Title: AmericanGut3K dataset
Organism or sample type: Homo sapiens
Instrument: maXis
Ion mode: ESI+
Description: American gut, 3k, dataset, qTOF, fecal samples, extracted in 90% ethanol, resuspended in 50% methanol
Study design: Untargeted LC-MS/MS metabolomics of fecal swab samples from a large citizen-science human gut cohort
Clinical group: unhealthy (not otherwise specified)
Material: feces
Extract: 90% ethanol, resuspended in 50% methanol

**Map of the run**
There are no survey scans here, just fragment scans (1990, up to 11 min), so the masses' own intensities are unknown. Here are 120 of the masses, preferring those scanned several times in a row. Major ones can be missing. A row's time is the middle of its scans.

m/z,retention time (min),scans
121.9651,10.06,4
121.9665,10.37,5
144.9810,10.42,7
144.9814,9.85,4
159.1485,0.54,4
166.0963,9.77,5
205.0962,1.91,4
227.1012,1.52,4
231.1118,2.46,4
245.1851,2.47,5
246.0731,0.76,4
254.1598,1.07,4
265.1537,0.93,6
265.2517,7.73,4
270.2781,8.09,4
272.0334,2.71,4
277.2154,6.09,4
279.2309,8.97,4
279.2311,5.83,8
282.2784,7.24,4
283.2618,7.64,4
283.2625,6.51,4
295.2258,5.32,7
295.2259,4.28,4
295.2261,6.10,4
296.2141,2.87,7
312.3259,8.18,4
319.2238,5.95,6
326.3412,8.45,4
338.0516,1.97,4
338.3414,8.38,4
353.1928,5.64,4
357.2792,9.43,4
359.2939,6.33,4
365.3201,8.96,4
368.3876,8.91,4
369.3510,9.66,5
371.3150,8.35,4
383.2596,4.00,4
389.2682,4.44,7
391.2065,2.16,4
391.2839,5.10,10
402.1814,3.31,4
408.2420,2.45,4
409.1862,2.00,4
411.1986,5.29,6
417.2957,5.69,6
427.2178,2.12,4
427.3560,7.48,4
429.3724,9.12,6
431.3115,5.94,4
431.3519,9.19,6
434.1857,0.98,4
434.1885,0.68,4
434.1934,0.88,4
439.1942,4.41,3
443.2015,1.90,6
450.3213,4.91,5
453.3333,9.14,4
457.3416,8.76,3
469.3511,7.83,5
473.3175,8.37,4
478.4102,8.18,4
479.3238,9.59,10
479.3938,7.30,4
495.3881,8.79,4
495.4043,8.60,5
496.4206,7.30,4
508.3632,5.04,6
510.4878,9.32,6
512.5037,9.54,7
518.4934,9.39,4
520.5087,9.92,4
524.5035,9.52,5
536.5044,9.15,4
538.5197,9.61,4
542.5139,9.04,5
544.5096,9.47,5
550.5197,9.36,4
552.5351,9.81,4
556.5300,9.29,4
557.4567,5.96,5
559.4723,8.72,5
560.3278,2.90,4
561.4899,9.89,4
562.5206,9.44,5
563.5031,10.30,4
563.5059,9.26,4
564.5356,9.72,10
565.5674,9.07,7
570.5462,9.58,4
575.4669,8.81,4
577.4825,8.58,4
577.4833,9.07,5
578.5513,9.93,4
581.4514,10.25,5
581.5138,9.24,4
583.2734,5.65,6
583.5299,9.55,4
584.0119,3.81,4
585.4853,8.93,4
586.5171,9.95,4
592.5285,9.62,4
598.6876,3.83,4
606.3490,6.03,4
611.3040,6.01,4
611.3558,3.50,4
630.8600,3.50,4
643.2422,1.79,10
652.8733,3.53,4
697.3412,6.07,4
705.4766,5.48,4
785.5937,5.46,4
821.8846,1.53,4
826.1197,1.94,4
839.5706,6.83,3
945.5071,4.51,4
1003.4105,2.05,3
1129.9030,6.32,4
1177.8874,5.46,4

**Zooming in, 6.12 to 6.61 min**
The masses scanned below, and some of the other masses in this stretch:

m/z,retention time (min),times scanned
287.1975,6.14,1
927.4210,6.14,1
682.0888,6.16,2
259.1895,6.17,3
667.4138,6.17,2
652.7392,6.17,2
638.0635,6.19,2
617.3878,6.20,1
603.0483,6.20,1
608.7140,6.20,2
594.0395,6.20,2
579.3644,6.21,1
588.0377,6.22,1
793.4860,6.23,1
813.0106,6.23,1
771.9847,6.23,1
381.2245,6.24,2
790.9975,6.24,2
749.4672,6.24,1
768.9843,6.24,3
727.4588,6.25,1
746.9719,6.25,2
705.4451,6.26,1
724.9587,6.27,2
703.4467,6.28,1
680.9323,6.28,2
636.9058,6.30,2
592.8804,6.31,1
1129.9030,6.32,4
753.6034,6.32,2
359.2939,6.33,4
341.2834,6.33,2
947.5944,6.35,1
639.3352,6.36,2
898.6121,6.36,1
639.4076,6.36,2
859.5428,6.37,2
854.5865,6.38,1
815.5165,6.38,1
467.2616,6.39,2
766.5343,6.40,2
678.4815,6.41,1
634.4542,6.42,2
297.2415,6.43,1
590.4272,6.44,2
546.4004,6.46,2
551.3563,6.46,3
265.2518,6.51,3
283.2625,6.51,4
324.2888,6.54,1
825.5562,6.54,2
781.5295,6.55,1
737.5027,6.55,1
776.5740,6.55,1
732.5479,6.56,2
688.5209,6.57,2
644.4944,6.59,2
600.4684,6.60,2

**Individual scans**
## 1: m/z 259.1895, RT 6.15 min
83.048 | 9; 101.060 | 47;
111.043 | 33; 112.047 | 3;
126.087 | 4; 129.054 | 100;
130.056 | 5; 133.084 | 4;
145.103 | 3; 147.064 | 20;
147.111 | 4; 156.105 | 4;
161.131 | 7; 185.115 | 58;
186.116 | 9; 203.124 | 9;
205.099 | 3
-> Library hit: dibutyladipate; C14H26O4; [M+H]+; CCCCOC(=O)CCCCC(=O)OCCCC.
Peaks:
- 83.048 = C5H7O+
- 101.060 = C5H9O2+
- 111.043 = C6H7O2+
- 129.054 = C6H9O3+
- 147.064 = C6H11O4+
- 185.115 = C10H17O3+ (loss of C4H10O)

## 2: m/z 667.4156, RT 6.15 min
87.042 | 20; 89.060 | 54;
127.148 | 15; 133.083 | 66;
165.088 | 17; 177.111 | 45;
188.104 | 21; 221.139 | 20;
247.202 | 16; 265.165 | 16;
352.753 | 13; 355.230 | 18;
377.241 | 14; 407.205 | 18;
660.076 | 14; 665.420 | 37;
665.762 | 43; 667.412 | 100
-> Small ions: 127.148 C9H19+, 89.060 C4H9O2+, 87.042 C4H7O2+. Often a marker: 89.060 (polyethylene glycol unit); isomers are possible.

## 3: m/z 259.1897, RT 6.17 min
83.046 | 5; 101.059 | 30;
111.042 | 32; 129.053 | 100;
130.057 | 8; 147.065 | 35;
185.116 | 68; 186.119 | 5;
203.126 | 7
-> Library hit: dibutyladipate; C14H26O4; [M+H]+; CCCCOC(=O)CCCCC(=O)OCCCC.
Peaks:
- 101.059 = C5H9O2+
- 111.042 = C6H7O2+
- 129.053 = C6H9O3+
- 147.065 = C6H11O4+
- 185.116 = C10H17O3+ (loss of C4H10O)
- 203.126 = C10H19O4+ (loss of C4H8)

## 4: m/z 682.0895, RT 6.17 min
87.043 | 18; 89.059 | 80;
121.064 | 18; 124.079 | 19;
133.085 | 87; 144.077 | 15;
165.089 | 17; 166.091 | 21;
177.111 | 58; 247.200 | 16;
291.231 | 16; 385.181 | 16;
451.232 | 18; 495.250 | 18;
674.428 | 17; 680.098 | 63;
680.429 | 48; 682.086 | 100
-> Small ions: 89.059 C4H9O2+, 87.043 C4H7O2+. Often a marker: 89.059 (polyethylene glycol unit); isomers are possible.

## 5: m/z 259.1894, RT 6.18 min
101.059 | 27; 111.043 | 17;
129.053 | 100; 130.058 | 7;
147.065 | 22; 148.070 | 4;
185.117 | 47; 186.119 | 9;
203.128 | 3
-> Putatively dibutyladipate (C14H26O4, [M+H]+): CCCCOC(=O)CCCCC(=O)OCCCC.
Peaks:
- 101.059 = C5H9O2+
- 111.043 = C6H7O2+
- 129.053 = C6H9O3+
- 147.065 = C6H11O4+
- 185.117 = C10H17O3+ (loss of C4H10O)

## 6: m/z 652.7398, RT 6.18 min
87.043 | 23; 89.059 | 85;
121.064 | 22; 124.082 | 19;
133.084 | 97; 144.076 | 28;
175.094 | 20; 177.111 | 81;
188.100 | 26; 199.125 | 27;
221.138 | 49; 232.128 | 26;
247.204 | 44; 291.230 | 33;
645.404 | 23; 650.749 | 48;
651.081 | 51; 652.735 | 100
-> Small ions: 89.059 C4H9O2+, 87.043 C4H7O2+. Often a marker: 89.059 (polyethylene glycol unit); isomers are possible.

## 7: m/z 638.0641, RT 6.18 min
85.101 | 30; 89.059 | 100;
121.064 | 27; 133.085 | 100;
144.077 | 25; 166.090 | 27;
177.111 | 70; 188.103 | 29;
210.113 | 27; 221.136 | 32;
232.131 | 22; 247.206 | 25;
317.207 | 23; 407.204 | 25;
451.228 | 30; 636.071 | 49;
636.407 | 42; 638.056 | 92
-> Small ions: 89.059 C4H9O2+, 85.101 C6H13+. Often a marker: 89.059 (polyethylene glycol unit); isomers are possible.

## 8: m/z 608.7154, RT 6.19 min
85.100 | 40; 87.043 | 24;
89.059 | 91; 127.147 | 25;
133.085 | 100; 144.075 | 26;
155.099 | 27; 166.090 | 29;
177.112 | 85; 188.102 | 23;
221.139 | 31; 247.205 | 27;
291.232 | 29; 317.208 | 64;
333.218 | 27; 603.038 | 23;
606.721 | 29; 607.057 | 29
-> Small ions: 144.075 C5H10N3O2+, 127.147 C9H19+, 89.059 C4H9O2+, 87.043 C4H7O2+, 85.100 C6H13+. Often a marker: 89.059 (polyethylene glycol unit); isomers are possible.

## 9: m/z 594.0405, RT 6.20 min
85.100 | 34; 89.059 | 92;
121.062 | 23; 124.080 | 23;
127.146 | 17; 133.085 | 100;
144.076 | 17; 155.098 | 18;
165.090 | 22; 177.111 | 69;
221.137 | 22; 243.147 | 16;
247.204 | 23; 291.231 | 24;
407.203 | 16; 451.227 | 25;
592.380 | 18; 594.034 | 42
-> Small ions: 127.146 C9H19+, 89.059 C4H9O2+, 85.100 C6H13+. Often a marker: 89.059 (polyethylene glycol unit); isomers are possible.

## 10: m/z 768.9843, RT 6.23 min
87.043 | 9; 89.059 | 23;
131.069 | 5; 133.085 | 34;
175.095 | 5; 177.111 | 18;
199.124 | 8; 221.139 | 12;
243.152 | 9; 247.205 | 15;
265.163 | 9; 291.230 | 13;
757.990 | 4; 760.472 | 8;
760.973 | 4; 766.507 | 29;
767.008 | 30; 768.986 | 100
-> Small ions: 89.059 C4H9O2+, 87.043 C4H7O2+. Often a marker: 89.059 (polyethylene glycol unit); isomers are possible.

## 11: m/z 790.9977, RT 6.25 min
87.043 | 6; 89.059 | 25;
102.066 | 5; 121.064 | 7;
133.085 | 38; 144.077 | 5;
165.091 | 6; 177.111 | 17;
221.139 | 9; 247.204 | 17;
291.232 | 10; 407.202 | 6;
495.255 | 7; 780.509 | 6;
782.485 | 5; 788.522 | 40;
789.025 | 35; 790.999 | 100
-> Small ions: 89.059 C4H9O2+, 87.043 C4H7O2+. Often a marker: 89.059 (polyethylene glycol unit); isomers are possible.

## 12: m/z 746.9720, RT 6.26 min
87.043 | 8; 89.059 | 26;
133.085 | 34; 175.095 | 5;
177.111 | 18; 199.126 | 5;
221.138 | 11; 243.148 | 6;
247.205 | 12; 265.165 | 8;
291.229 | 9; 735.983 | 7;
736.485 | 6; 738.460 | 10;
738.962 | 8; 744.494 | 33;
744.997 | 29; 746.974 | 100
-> Small ions: 89.059 C4H9O2+, 87.043 C4H7O2+. Often a marker: 89.059 (polyethylene glycol unit); isomers are possible.

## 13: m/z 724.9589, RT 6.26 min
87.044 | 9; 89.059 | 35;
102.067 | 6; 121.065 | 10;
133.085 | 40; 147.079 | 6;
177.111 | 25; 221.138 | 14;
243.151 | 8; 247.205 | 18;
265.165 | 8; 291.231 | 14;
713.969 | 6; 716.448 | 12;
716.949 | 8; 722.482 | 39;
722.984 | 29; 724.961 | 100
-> Small ions: 121.065 C8H9O+, 89.059 C4H9O2+, 87.044 C4H7O2+. Often a marker: 89.059 (polyethylene glycol unit); isomers are possible.

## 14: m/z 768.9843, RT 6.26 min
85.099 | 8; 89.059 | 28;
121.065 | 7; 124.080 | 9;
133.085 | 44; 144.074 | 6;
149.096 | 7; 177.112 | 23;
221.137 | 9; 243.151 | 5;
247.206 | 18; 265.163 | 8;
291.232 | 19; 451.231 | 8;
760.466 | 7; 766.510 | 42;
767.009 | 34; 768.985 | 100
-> Small ions: 121.065 C8H9O+, 89.059 C4H9O2+, 85.099 C6H13+. Often a marker: 89.059 (polyethylene glycol unit); isomers are possible.

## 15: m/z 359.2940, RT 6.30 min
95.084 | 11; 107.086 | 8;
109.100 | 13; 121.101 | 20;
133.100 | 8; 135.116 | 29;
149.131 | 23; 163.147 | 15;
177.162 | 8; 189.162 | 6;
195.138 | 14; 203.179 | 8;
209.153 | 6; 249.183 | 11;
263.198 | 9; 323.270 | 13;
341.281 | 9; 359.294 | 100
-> Composition C24H39O2+; not identified further.
Peaks:
- 95.084 = C7H11+
- 107.086 = C8H11+
- 109.100 = C8H13+
- 121.101 = C9H13+
- 133.100 = C10H13+
- 135.116 = C10H15+
- 149.131 = C11H17+
- 163.147 = C12H19+
- 177.162 = C13H21+
- 189.162 = C14H21+
- 195.138 = C12H19O2+
- 203.179 = C15H23+
- 209.153 = C13H21O2+
- 249.183 = C16H25O2+
- 263.198 = C17H27O2+ (loss of C7H12)
- 323.270 = C24H35+ (loss of 2 H2O)
- 341.281 = C24H37O+ (loss of H2O)
- 359.294 = precursor

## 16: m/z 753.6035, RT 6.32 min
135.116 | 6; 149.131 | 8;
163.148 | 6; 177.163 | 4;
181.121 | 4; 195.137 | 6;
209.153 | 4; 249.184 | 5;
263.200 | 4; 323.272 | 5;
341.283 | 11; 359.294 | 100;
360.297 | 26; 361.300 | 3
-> Composition C48H81O6+; not identified further.
Peaks:
- 135.116 = C10H15+
- 149.131 = C11H17+
- 163.148 = C12H19+
- 177.163 = C13H21+
- 195.137 = C12H19O2+
- 249.184 = C16H25O2+
- 263.200 = C17H27O2+
- 323.272 = C24H35+
- 341.283 = C24H37O+
- 359.294 = C24H39O2+

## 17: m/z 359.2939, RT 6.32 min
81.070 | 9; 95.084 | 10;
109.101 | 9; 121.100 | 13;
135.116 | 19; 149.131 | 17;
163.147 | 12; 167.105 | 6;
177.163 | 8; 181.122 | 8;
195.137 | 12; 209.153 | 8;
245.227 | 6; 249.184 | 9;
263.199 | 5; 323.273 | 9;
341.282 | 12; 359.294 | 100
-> Composition C24H39O2+; not identified further.
Peaks:
- 81.070 = C6H9+
- 95.084 = C7H11+
- 109.101 = C8H13+
- 121.100 = C9H13+
- 135.116 = C10H15+
- 149.131 = C11H17+
- 163.147 = C12H19+
- 167.105 = C10H15O2+
- 177.163 = C13H21+
- 181.122 = C11H17O2+
- 195.137 = C12H19O2+
- 209.153 = C13H21O2+
- 245.227 = C18H29+
- 249.184 = C16H25O2+
- 263.199 = C17H27O2+ (loss of C7H12)
- 323.273 = C24H35+ (loss of 2 H2O)
- 341.282 = C24H37O+ (loss of H2O)
- 359.294 = precursor

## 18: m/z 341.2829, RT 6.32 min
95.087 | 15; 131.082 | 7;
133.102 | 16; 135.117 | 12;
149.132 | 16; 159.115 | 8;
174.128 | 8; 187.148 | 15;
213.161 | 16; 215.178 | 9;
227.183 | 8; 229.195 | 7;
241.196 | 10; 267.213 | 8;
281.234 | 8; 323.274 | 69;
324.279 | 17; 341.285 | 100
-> Ranked ion formulas (unconfirmed): C24H37O+ 0.95. Under C24H37O+: fragments: 323.274 C24H35+, 229.195 C17H25+, 215.178 C16H23+, 213.161 C16H21+, 187.148 C14H19+, 149.132 C11H17+, 135.117 C10H15+.

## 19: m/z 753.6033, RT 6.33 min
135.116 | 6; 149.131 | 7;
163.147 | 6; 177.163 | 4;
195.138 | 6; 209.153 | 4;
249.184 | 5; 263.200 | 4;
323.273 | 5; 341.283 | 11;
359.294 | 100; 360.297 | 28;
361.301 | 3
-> Composition C48H81O6+; not identified further. Likely class: Steroids and steroid derivatives.
Peaks:
- 135.116 = C10H15+
- 149.131 = C11H17+
- 163.147 = C12H19+
- 177.163 = C13H21+
- 195.138 = C12H19O2+
- 209.153 = C13H21O2+
- 249.184 = C16H25O2+
- 323.273 = C24H35+
- 341.283 = C24H37O+
- 359.294 = C24H39O2+

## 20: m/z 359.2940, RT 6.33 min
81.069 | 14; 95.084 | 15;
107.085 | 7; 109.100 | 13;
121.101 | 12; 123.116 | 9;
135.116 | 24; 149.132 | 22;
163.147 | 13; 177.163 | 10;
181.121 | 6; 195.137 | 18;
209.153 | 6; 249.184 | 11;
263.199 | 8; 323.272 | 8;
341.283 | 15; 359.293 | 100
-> Composition C24H39O2+; not identified further. Likely class: Steroids and steroid derivatives.
Peaks:
- 81.069 = C6H9+
- 95.084 = C7H11+
- 107.085 = C8H11+
- 109.100 = C8H13+
- 121.101 = C9H13+
- 123.116 = C9H15+
- 135.116 = C10H15+
- 149.132 = C11H17+
- 163.147 = C12H19+
- 177.163 = C13H21+
- 181.121 = C11H17O2+
- 195.137 = C12H19O2+
- 209.153 = C13H21O2+
- 249.184 = C16H25O2+
- 263.199 = C17H27O2+ (loss of C7H12)
- 323.272 = C24H35+ (loss of 2 H2O)
- 341.283 = C24H37O+ (loss of H2O)
- 359.293 = precursor

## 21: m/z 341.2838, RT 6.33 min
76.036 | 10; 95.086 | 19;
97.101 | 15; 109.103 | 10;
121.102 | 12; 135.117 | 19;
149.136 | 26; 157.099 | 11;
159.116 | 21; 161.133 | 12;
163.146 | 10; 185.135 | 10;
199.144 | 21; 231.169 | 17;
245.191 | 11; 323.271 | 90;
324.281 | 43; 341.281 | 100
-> Composition C24H37O+; not identified further.
Peaks:
- 95.086 = C7H11+
- 97.101 = C7H13+
- 135.117 = C10H15+
- 157.099 = C12H13+
- 159.116 = C12H15+
- 161.133 = C12H17+
- 163.146 = C12H19+
- 323.271 = C24H35+ (loss of H2O)
- 341.281 = precursor

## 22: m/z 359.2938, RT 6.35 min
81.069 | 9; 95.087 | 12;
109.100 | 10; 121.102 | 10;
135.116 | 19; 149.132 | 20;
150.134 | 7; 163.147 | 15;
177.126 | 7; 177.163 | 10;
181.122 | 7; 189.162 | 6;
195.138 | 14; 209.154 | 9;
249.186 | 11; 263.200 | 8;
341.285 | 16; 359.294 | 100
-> Composition C24H39O2+; not identified further.
Peaks:
- 81.069 = C6H9+
- 109.100 = C8H13+
- 121.102 = C9H13+
- 135.116 = C10H15+
- 149.132 = C11H17+
- 163.147 = C12H19+
- 177.126 = C12H17O+
- 177.163 = C13H21+
- 181.122 = C11H17O2+
- 189.162 = C14H21+
- 195.138 = C12H19O2+
- 209.154 = C13H21O2+
- 263.200 = C17H27O2+ (loss of C7H12)
- 341.285 = C24H37O+ (loss of H2O)
- 359.294 = precursor

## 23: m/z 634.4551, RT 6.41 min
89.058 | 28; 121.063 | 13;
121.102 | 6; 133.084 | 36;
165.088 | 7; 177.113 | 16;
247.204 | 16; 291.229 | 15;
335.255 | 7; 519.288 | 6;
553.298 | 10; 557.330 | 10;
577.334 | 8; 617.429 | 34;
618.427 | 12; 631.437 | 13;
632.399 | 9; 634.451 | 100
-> Composition C33H64NO10+; not identified further.
Peaks:
- 89.058 = C4H9O2+
- 121.063 = C8H9O+
- 133.084 = C6H13O3+
- 247.204 = C17H27O+
- 291.229 = C19H31O2+
- 335.255 = C21H35O3+
- 634.451 = precursor

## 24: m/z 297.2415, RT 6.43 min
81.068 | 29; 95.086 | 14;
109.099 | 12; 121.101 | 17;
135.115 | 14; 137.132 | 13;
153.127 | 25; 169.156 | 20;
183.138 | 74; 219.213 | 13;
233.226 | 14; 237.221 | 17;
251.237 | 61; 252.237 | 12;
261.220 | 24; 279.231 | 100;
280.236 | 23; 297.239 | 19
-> Composition C18H33O3+; not identified further.
Peaks:
- 81.068 = C6H9+
- 95.086 = C7H11+
- 121.101 = C9H13+
- 137.132 = C10H17+
- 153.127 = C10H17O+
- 183.138 = C11H19O2+
- 233.226 = C17H29+ (loss of CH2O2 + H2O)
- 237.221 = C16H29O+ (loss of C2H4O2)
- 251.237 = C17H31O+ (loss of CH2O2)
- 261.220 = C18H29O+ (loss of 2 H2O)
- 279.231 = C18H31O2+ (loss of H2O)
- 297.239 = precursor

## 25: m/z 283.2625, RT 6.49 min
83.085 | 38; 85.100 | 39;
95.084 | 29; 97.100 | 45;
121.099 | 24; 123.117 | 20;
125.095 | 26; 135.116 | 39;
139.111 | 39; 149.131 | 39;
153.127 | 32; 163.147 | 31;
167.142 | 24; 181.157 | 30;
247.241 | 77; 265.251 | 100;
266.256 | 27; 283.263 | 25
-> Composition C18H35O2+; not identified further. Possibly formed in the source.
Peaks:
- 83.085 = C6H11+
- 85.100 = C6H13+
- 95.084 = C7H11+
- 97.100 = C7H13+
- 121.099 = C9H13+
- 123.117 = C9H15+
- 125.095 = C8H13O+
- 135.116 = C10H15+
- 139.111 = C9H15O+
- 149.131 = C11H17+
- 153.127 = C10H17O+
- 167.142 = C11H19O+
- 181.157 = C12H21O+
- 247.241 = C18H31+ (loss of 2 H2O)
- 265.251 = C18H33O+ (loss of H2O)
- 283.263 = precursor

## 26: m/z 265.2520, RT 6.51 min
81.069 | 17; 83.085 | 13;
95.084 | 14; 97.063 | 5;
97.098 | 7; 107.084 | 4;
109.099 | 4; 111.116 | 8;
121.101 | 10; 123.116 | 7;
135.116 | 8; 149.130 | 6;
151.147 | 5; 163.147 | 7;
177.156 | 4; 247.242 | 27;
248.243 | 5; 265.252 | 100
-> Composition C18H33O+; not identified further.
Peaks:
- 81.069 = C6H9+
- 83.085 = C6H11+
- 95.084 = C7H11+
- 107.084 = C8H11+
- 111.116 = C8H15+
- 121.101 = C9H13+
- 123.116 = C9H15+
- 135.116 = C10H15+
- 149.130 = C11H17+
- 151.147 = C11H19+
- 163.147 = C12H19+
- 247.242 = C18H31+ (loss of H2O)
- 265.252 = precursor

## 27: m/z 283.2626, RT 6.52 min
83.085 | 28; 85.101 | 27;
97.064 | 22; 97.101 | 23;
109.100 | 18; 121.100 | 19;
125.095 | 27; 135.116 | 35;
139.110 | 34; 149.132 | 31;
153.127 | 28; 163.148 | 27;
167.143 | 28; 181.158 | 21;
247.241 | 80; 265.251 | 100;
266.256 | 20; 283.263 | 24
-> Composition C18H35O2+; not identified further. Possibly formed in the source.
Peaks:
- 83.085 = C6H11+
- 85.101 = C6H13+
- 97.064 = C6H9O+
- 97.101 = C7H13+
- 109.100 = C8H13+
- 121.100 = C9H13+
- 125.095 = C8H13O+
- 135.116 = C10H15+
- 139.110 = C9H15O+
- 149.132 = C11H17+
- 153.127 = C10H17O+
- 167.143 = C11H19O+
- 181.158 = C12H21O+
- 247.241 = C18H31+ (loss of 2 H2O)
- 265.251 = C18H33O+ (loss of H2O)
- 283.263 = precursor

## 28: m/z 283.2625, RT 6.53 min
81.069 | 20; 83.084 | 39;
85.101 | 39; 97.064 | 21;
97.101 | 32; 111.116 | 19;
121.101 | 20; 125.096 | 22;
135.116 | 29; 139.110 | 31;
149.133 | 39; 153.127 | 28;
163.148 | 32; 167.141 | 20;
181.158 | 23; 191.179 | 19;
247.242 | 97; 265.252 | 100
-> Composition C18H35O2+; not identified further.
Peaks:
- 81.069 = C6H9+
- 83.084 = C6H11+
- 85.101 = C6H13+
- 97.064 = C6H9O+
- 97.101 = C7H13+
- 111.116 = C8H15+
- 121.101 = C9H13+
- 125.096 = C8H13O+
- 135.116 = C10H15+
- 139.110 = C9H15O+
- 149.133 = C11H17+
- 153.127 = C10H17O+
- 167.141 = C11H19O+
- 181.158 = C12H21O+
- 247.242 = C18H31+ (loss of 2 H2O)
- 265.252 = C18H33O+ (loss of H2O)

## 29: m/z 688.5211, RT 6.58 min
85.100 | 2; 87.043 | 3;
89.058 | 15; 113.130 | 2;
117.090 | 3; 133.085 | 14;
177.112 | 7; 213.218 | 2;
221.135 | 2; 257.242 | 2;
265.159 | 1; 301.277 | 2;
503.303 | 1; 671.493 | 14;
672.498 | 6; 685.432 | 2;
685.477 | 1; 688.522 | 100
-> C34H74NO12+; most likely C34H70O12 as [M+NH4]+. No structure assigned. Likely class: Organooxygen compounds.
Possible structures for C34H70O12 [M+NH4]+ (probability):
- CCCCCCCCCCCCOCCOCCOCCOCCOCCOCCOCCOCCOCCOCCOCCO (0.48)
- not listed (0.52)
Peaks:
- 85.100 = C6H13+
- 87.043 = C4H7O2+
- 89.058 = C4H9O2+
- 117.090 = C6H13O2+
- 133.085 = C6H13O3+
- 177.112 = C8H17O4+
- 213.218 = C14H29O+
- 265.159 = C19H21O+
- 503.303 = C22H47O12+
- 671.493 = C34H71O12+ (loss of NH3)
- 688.522 = precursor

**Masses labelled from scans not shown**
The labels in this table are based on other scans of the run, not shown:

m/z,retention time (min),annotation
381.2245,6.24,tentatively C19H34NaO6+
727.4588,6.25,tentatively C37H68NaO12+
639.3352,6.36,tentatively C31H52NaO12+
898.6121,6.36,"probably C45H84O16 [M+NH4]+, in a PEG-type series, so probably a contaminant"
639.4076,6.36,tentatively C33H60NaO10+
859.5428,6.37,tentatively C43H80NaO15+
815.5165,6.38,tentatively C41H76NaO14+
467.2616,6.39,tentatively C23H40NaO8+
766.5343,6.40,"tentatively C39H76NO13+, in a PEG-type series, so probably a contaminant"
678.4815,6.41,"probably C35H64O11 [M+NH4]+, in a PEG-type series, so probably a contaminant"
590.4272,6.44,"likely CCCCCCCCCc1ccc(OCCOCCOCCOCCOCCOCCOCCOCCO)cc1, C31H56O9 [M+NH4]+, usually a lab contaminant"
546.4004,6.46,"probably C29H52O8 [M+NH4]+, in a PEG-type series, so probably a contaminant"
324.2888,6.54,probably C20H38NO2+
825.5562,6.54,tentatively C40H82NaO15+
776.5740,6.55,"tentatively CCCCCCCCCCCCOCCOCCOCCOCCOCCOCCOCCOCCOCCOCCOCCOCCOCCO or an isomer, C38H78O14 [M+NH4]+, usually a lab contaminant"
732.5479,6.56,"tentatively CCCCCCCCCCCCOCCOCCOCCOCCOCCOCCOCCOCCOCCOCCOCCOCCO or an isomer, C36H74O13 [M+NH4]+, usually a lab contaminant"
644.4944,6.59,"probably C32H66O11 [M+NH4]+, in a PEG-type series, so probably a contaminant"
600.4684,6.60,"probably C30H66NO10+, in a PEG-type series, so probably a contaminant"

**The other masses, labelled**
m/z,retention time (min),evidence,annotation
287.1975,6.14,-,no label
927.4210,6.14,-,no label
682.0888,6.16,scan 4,no label
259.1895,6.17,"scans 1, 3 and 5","putatively dibutyladipate, C14H26O4 [M+H]+, usually a lab contaminant"
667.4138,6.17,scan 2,no label
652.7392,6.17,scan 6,no label
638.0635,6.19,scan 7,no label
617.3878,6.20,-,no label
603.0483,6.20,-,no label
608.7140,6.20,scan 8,no label
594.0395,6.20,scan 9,no label
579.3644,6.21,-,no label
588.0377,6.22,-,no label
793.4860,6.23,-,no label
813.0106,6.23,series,"likely an ethoxylated polymer, one of a series 44.026 Da apart in neutral mass"
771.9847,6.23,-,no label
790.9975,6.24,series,"likely an ethoxylated polymer, one of a series 44.026 Da apart in neutral mass"
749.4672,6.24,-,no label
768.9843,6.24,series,"likely an ethoxylated polymer, one of a series 44.026 Da apart in neutral mass"
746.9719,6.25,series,"likely an ethoxylated polymer, one of a series 44.026 Da apart in neutral mass"
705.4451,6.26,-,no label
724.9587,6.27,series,"likely an ethoxylated polymer, one of a series 44.026 Da apart in neutral mass"
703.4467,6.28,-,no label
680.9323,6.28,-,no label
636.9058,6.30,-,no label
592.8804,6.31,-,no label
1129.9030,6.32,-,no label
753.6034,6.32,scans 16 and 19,C48H81O6+
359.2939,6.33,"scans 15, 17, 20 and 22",C24H39O2+
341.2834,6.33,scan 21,C24H37O+
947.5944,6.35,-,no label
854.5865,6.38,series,"likely an ethoxylated polymer, one of a series 44.026 Da apart in neutral mass"
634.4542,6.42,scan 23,"C33H64NO10+, in a PEG-type series, so probably a contaminant"
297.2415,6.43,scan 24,C18H33O3+
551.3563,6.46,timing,"probably [M+Na]+ of the molecule that gives 546.4004 (C29H52O8), in a PEG-type series, so probably a contaminant"
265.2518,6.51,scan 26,C18H33O+
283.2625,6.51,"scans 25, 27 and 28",C18H35O2+
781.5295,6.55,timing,"probably [M+Na]+ of the molecule that gives 776.5740 (C38H78O14), usually a lab contaminant"
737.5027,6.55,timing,"probably [M+Na]+ of the molecule that gives 732.5479 (C36H74O13), usually a lab contaminant"
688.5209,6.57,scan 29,"probably C34H70O12 [M+NH4]+, in a PEG-type series, so probably a contaminant"

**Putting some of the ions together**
- At 6.46 min, 2 masses probably come from one molecule, C29H52O8, in a PEG-type series, so probably a contaminant: 546.4004 [M+NH4]+ and 551.3563 [M+Na]+.
- At 6.55 min, 2 masses probably come from one molecule, tentatively CCCCCCCCCCCCOCCOCCOCCOCCOCCOCCOCCOCCOCCOCCOCCOCCOCCO or an isomer (C38H78O14), usually a lab contaminant: 776.5740 [M+NH4]+ and 781.5295 [M+Na]+.
- At 6.56 min, 2 masses probably come from one molecule, tentatively CCCCCCCCCCCCOCCOCCOCCOCCOCCOCCOCCOCCOCCOCCOCCOCCO or an isomer (C36H74O13), usually a lab contaminant: 732.5479 [M+NH4]+ and 737.5027 [M+Na]+.